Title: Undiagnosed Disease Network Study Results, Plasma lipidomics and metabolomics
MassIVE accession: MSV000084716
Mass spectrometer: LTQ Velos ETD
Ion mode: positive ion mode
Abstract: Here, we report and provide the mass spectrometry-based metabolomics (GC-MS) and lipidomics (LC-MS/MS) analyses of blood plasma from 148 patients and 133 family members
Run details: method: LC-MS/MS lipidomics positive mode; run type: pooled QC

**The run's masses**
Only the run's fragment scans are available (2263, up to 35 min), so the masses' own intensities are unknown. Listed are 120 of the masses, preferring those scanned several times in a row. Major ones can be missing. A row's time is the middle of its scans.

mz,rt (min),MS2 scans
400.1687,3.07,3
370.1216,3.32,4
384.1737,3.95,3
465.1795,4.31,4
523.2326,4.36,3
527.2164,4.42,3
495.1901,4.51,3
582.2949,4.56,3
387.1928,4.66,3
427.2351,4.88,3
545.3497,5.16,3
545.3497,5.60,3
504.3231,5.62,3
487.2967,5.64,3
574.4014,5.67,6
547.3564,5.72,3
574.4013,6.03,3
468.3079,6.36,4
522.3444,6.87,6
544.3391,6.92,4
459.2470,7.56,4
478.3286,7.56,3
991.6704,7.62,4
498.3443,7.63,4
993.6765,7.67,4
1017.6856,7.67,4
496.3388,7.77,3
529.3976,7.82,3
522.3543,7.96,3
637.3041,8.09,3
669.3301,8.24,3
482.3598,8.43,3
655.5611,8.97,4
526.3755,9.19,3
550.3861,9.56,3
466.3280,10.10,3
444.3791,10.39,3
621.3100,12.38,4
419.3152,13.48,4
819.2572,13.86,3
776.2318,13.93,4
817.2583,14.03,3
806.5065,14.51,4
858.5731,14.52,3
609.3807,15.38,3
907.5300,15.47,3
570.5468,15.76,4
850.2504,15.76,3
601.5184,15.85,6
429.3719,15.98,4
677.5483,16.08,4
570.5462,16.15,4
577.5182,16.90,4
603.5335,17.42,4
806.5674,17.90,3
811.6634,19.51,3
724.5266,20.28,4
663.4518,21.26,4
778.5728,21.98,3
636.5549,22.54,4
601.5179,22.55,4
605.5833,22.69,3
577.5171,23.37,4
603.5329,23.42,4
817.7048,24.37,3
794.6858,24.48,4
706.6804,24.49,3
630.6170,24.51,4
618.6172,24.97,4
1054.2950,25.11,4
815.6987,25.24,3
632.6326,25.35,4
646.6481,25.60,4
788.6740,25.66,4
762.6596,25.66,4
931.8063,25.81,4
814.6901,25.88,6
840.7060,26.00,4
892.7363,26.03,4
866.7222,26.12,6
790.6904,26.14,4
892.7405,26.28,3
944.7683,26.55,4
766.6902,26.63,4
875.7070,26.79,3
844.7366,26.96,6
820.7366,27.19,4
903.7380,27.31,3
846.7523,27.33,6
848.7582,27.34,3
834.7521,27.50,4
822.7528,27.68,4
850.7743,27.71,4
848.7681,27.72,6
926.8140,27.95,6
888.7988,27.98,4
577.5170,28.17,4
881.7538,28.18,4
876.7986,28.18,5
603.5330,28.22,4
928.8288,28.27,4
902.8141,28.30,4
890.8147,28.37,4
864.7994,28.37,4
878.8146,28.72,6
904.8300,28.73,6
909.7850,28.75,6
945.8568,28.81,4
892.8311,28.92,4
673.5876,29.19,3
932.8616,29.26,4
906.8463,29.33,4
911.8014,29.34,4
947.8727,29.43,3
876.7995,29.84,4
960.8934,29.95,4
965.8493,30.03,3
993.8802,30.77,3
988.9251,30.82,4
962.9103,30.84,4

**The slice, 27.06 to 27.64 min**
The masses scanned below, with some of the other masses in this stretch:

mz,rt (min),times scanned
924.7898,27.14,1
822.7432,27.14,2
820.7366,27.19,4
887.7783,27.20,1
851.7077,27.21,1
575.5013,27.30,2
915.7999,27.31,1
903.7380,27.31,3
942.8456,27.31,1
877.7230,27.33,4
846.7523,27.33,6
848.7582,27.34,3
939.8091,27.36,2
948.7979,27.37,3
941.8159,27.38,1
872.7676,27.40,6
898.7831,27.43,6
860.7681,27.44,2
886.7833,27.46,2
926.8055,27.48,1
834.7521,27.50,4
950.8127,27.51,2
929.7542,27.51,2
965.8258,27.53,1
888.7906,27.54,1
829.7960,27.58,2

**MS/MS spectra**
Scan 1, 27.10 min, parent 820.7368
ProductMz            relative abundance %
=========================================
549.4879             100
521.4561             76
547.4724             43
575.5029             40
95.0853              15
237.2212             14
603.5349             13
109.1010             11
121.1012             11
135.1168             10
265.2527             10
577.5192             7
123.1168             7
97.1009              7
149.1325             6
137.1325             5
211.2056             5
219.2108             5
Lipid: TG 48:2 (C51H94O6, [M+NH4]+).
Annotated peaks: 603.5349 C39H71O4+ | 577.5192 C37H69O4+ | 575.5029 C37H67O4+ | 549.4879 C35H65O4+ | 547.4724 C35H63O4+ | 521.4561 C33H61O4+ | 265.2527 C18H33O+ | 237.2212 C16H29O+ | 219.2108 C16H27+ | 211.2056 C14H27O+ | 149.1325 C11H17+ | 137.1325 C10H17+ | 135.1168 C10H15+ | 123.1168 C9H15+ | 121.1012 C9H13+ | 109.1010 C8H13+ | 97.1009 C7H13+ | 95.0853 C7H11+

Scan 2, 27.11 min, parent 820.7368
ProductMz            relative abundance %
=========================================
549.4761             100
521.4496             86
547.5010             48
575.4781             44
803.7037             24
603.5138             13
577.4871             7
Ion formula C51H98NO6+; adduct and structure open.

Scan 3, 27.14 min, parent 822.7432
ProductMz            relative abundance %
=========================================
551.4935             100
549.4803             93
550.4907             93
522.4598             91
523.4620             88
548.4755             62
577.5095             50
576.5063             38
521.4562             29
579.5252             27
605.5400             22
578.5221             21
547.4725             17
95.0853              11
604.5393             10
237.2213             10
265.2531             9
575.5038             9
Ion formula C51H98NO6+; adduct and structure open. The selected precursor is its M+2 isotope peak.

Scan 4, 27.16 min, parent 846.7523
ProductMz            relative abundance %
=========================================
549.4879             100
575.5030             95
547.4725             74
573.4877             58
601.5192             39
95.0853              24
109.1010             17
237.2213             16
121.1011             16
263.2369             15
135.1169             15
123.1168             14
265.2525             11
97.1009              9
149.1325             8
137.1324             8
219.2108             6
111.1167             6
Level 3: TG 50:3 | C53H96O6 | [M+NH4]+.
Annotated peaks: 601.5192 C39H69O4+ | 575.5030 C37H67O4+ | 573.4877 C37H65O4+ | 549.4879 C35H65O4+ | 547.4725 C35H63O4+ | 265.2525 C18H33O+ | 263.2369 C18H31O+ | 237.2213 C16H29O+ | 219.2108 C16H27+ | 149.1325 C11H17+ | 137.1324 C10H17+ | 135.1169 C10H15+ | 123.1168 C9H15+ | 121.1011 C9H13+ | 111.1167 C8H15+ | 109.1010 C8H13+ | 97.1009 C7H13+ | 95.0853 C7H11+

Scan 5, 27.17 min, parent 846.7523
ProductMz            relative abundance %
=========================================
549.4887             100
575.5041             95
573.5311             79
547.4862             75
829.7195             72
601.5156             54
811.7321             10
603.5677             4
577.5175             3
Ion formula probably C53H100NO6+. This scan alone may not settle the call. (p = 0.80).
Annotated peaks: 575.5041 C37H67O4+ | 549.4887 C35H65O4+

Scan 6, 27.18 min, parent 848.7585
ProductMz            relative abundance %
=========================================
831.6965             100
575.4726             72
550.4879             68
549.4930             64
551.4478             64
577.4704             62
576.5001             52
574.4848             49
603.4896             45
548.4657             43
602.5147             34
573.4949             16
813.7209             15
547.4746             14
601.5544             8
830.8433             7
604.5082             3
Ion formula C53H100NO6+; adduct and structure open. The selected precursor is its M+2 isotope peak.

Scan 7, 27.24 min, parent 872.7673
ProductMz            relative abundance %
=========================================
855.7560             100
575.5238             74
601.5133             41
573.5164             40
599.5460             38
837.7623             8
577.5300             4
Ion formula probably C55H102NO6+.

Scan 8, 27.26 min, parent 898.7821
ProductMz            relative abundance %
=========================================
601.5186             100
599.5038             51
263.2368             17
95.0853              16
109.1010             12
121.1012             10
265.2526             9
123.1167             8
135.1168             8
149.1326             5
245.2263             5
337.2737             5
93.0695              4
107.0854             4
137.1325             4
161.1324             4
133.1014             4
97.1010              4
Lipid: TG 54:5 (C57H100O6, [M+NH4]+).
Annotated peaks: 601.5186 C39H69O4+ | 599.5038 C39H67O4+ | 337.2737 C21H37O3+ | 265.2526 C18H33O+ | 263.2368 C18H31O+ | 245.2263 C18H29+ | 149.1326 C11H17+ | 135.1168 C10H15+ | 123.1167 C9H15+ | 121.1012 C9H13+ | 109.1010 C8H13+ | 107.0854 C8H11+ | 95.0853 C7H11+ | 93.0695 C7H9+

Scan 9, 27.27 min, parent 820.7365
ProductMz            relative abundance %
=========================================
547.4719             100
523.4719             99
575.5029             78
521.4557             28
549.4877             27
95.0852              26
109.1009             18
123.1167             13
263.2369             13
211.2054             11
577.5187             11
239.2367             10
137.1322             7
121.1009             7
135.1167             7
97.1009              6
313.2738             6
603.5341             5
Lipid: TG 48:2 (C51H94O6, [M+NH4]+).
Annotated peaks: 603.5341 C39H71O4+ | 577.5187 C37H69O4+ | 575.5029 C37H67O4+ | 549.4877 C35H65O4+ | 547.4719 C35H63O4+ | 523.4719 C33H63O4+ | 521.4557 C33H61O4+ | 313.2738 C19H37O3+ | 263.2369 C18H31O+ | 239.2367 C16H31O+ | 211.2054 C14H27O+ | 137.1322 C10H17+ | 135.1167 C10H15+ | 123.1167 C9H15+ | 121.1009 C9H13+ | 109.1009 C8H13+ | 97.1009 C7H13+ | 95.0852 C7H11+

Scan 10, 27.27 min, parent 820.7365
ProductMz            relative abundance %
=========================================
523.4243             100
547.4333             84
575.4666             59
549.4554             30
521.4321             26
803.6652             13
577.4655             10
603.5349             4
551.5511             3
Ion formula probably C51H98NO6+. Some main peaks are unassigned, so the spectrum may be mixed.

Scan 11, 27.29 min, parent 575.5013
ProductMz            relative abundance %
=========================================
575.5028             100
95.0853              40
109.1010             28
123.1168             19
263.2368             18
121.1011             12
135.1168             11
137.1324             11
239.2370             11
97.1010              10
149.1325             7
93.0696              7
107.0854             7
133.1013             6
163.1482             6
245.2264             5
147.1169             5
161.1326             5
C37H67O4+; most likely C37H68O5 as [M+H-H2O]+. No structure assigned. (p = 0.95). Likely class: Glycerolipids.
Annotated peaks: 575.5028 C37H67O4+ (precursor) | 263.2368 C18H31O+ | 245.2264 C18H29+ | 239.2370 C16H31O+ | 163.1482 C12H19+ | 161.1326 C12H17+ | 149.1325 C11H17+ | 147.1169 C11H15+ | 137.1324 C10H17+ | 135.1168 C10H15+ | 133.1013 C10H13+ | 123.1168 C9H15+ | 121.1011 C9H13+ | 109.1010 C8H13+ | 107.0854 C8H11+ | 97.1010 C7H13+ | 95.0853 C7H11+ | 93.0696 C7H9+

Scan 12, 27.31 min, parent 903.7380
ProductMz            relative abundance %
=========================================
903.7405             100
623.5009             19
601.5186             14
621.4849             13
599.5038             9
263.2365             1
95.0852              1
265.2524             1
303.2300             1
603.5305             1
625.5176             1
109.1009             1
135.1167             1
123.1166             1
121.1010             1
C57H100NaO6+; most likely C57H100O6 as [M+Na]+. No structure assigned. (p = 0.99). Likely class: Glycerolipids.
Annotated peaks: 903.7405 C57H100NaO6+ (precursor) | 603.5305 C37H72NaO4+ | 599.5038 C39H67O4+ | 303.2300 C18H32NaO2+ | 265.2524 C18H33O+ | 263.2365 C18H31O+ | 109.1009 C8H13+ | 95.0852 C7H11+

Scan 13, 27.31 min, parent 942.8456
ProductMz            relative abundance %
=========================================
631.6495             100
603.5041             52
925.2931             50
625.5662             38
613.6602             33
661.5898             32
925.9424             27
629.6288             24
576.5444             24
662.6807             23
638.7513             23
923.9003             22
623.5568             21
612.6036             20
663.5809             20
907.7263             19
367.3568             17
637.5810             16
Ion formula probably C60H112NO6+.

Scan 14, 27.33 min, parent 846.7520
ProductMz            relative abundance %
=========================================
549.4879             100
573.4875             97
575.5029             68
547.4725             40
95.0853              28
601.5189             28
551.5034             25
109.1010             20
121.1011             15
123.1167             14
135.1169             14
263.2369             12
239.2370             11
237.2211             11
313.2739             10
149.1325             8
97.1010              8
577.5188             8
Lipid: TG 50:3 (C53H96O6, [M+NH4]+). Sum composition; the individual chains are not resolved.
Annotated peaks: 601.5189 C39H69O4+ | 577.5188 C37H69O4+ | 575.5029 C37H67O4+ | 573.4875 C37H65O4+ | 551.5034 C35H67O4+ | 549.4879 C35H65O4+ | 547.4725 C35H63O4+ | 313.2739 C19H37O3+ | 263.2369 C18H31O+ | 239.2370 C16H31O+ | 237.2211 C16H29O+ | 149.1325 C11H17+ | 135.1169 C10H15+ | 123.1167 C9H15+ | 121.1011 C9H13+ | 109.1010 C8H13+ | 97.1010 C7H13+ | 95.0853 C7H11+

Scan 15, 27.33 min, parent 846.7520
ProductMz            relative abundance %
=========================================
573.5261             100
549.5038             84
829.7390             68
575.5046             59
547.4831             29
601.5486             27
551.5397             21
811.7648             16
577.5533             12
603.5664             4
Ion formula probably C53H100NO6+.

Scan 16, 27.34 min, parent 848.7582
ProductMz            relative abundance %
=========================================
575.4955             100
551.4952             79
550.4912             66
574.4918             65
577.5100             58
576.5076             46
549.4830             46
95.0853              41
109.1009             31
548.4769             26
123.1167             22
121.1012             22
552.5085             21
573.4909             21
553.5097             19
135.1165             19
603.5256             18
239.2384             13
Ion formula probably C53H100NO6+. The selected precursor is its M+2 isotope peak.

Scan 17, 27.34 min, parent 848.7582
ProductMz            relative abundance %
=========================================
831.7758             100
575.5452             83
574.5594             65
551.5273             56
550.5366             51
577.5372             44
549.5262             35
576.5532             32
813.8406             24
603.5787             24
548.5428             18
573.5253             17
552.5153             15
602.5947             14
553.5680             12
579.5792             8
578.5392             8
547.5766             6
Ion formula probably C53H100NO6+. The selected precursor is its M+2 isotope peak.

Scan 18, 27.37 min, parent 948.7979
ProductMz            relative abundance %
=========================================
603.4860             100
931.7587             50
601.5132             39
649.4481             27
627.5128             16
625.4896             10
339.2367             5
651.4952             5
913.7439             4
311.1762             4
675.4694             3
Ion formula probably C61H106NO6+.

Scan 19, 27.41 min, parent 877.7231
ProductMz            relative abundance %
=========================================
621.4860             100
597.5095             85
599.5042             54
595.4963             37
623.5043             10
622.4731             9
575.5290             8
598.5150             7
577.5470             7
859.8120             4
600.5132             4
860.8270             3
Ion formula probably C55H98NaO6+. This scan alone may not settle the call. (p = 0.72).
Annotated peaks: 623.5043 C41H67O4+ | 621.4860 C39H66NaO4+ | 599.5042 C39H67O4+ | 597.5095 C36H69O6+

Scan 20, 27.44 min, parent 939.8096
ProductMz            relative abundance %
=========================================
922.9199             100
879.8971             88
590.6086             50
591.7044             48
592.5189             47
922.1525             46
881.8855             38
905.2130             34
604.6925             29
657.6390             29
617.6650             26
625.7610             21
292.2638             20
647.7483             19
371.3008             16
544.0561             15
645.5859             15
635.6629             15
Ion formula probably C59H107N2O6+. Another ion of the same compound would help confirm this.

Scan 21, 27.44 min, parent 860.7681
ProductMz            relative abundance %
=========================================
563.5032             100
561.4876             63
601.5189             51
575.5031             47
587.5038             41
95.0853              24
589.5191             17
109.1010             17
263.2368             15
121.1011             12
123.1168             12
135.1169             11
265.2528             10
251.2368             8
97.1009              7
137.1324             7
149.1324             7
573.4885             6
[M+NH4]+ of TG 51:3, C54H98O6 (rule-based lipid annotation).
Annotated peaks: 601.5189 C39H69O4+ | 589.5191 C38H69O4+ | 587.5038 C38H67O4+ | 575.5031 C37H67O4+ | 573.4885 C37H65O4+ | 563.5032 C36H67O4+ | 561.4876 C36H65O4+ | 265.2528 C18H33O+ | 263.2368 C18H31O+ | 251.2368 C17H31O+ | 149.1324 C11H17+ | 137.1324 C10H17+ | 135.1169 C10H15+ | 123.1168 C9H15+ | 121.1011 C9H13+ | 109.1010 C8H13+ | 97.1009 C7H13+ | 95.0853 C7H11+

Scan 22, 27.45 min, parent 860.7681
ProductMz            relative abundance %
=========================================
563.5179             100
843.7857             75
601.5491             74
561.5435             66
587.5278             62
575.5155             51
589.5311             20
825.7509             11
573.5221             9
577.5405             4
Ion formula probably C54H102NO6+. This scan alone may not settle the call. Some main peaks are unassigned, so the spectrum may be mixed.

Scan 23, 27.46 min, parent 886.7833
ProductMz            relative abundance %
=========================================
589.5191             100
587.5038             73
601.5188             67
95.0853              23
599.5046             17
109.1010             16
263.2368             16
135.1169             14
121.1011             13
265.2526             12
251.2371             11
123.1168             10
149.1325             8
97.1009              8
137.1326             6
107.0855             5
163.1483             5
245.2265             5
Level 3: TG 53:4 | C56H100O6 | [M+NH4]+. Sum composition; the individual chains are not resolved.
Annotated peaks: 601.5188 C39H69O4+ | 599.5046 C39H67O4+ | 589.5191 C38H69O4+ | 587.5038 C38H67O4+ | 265.2526 C18H33O+ | 263.2368 C18H31O+ | 251.2371 C17H31O+ | 245.2265 C18H29+ | 163.1483 C12H19+ | 149.1325 C11H17+ | 137.1326 C10H17+ | 135.1169 C10H15+ | 123.1168 C9H15+ | 121.1011 C9H13+ | 109.1010 C8H13+ | 107.0855 C8H11+ | 97.1009 C7H13+ | 95.0853 C7H11+

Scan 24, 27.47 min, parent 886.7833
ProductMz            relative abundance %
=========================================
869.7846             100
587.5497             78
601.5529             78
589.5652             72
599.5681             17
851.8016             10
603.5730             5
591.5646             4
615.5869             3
Ion formula probably C56H104NO6+. (p = 0.78).
Annotated peaks: 869.7846 C56H103NO5+• | 603.5730 C40H75O3+ | 601.5529 C40H73O3+

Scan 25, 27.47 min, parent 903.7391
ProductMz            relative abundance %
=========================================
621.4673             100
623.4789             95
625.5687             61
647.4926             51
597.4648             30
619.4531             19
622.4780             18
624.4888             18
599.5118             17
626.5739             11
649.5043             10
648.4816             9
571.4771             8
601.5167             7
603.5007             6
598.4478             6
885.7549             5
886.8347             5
Ion formula probably C57H100NaO6+. This scan alone may not settle the call.

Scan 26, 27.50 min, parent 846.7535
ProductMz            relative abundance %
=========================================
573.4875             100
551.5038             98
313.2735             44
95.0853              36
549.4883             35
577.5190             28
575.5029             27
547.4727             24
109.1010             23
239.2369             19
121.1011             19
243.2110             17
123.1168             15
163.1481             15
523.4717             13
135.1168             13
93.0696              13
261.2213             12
Level 3: TG 50:3 | C53H96O6 | [M+NH4]+. Sum composition; the individual chains are not resolved.
Annotated peaks: 577.5190 C37H69O4+ | 575.5029 C37H67O4+ | 573.4875 C37H65O4+ | 551.5038 C35H67O4+ | 549.4883 C35H65O4+ | 547.4727 C35H63O4+ | 523.4717 C33H63O4+ | 313.2735 C19H37O3+ | 261.2213 C18H29O+ | 243.2110 C18H27+ | 239.2369 C16H31O+ | 163.1481 C12H19+ | 135.1168 C10H15+ | 123.1168 C9H15+ | 121.1011 C9H13+ | 109.1010 C8H13+ | 95.0853 C7H11+ | 93.0696 C7H9+

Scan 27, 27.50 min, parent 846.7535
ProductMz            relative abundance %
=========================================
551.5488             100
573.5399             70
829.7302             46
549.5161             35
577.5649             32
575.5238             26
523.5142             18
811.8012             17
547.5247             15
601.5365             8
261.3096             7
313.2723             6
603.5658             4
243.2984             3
Ion formula probably C53H100NO6+.

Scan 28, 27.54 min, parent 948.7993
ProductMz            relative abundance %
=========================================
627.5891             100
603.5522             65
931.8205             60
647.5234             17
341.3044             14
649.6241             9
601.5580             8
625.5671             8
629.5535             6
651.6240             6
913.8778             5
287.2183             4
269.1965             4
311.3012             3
C61H106NO6+; most likely C61H102O6 as [M+NH4]+. No structure assigned. (p = 0.95). Likely class: Glycerolipids.
Annotated peaks: 647.5234 C40H71O6+ | 627.5891 C39H79O5+ | 603.5522 C43H71O+ | 341.3044 C21H41O3+

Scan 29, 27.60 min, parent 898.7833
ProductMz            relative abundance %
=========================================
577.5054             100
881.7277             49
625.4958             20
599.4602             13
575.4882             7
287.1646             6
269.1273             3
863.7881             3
Ion formula probably C57H104NO6+. (p = 0.80). Likely class: Glycerolipids.
Annotated peaks: 577.5054 C36H67NO4+• | 287.1646 C18H23O3+

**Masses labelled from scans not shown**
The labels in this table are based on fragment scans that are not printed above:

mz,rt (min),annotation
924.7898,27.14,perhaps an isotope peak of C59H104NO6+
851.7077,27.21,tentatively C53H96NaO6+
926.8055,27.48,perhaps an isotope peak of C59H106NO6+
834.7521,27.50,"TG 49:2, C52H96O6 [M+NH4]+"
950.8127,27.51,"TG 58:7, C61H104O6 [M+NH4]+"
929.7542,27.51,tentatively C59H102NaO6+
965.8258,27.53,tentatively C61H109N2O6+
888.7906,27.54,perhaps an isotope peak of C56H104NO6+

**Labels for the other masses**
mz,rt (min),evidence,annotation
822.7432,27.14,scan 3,perhaps an isotope peak of C51H98NO6+
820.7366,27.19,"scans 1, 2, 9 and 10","TG 48:2, C51H94O6 [M+NH4]+"
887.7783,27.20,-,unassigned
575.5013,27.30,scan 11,probably C37H68O5 [M+H-H2O]+
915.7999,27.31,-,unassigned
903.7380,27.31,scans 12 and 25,probably C57H100O6 [M+Na]+
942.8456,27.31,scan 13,tentatively C60H112NO6+
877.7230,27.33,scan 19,tentatively C55H98NaO6+
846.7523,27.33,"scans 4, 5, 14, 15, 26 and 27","TG 50:3, C53H96O6 [M+NH4]+"
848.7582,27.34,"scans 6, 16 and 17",perhaps an isotope peak of C53H100NO6+
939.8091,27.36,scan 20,tentatively C59H107N2O6+
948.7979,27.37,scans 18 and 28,probably C61H102O6 [M+NH4]+
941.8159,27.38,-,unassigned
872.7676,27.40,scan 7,tentatively C55H102NO6+
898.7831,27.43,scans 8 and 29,"TG 54:5, C57H100O6 [M+NH4]+"
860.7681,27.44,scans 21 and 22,"TG 51:3, C54H98O6 [M+NH4]+"
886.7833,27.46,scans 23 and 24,"TG 53:4, C56H100O6 [M+NH4]+"
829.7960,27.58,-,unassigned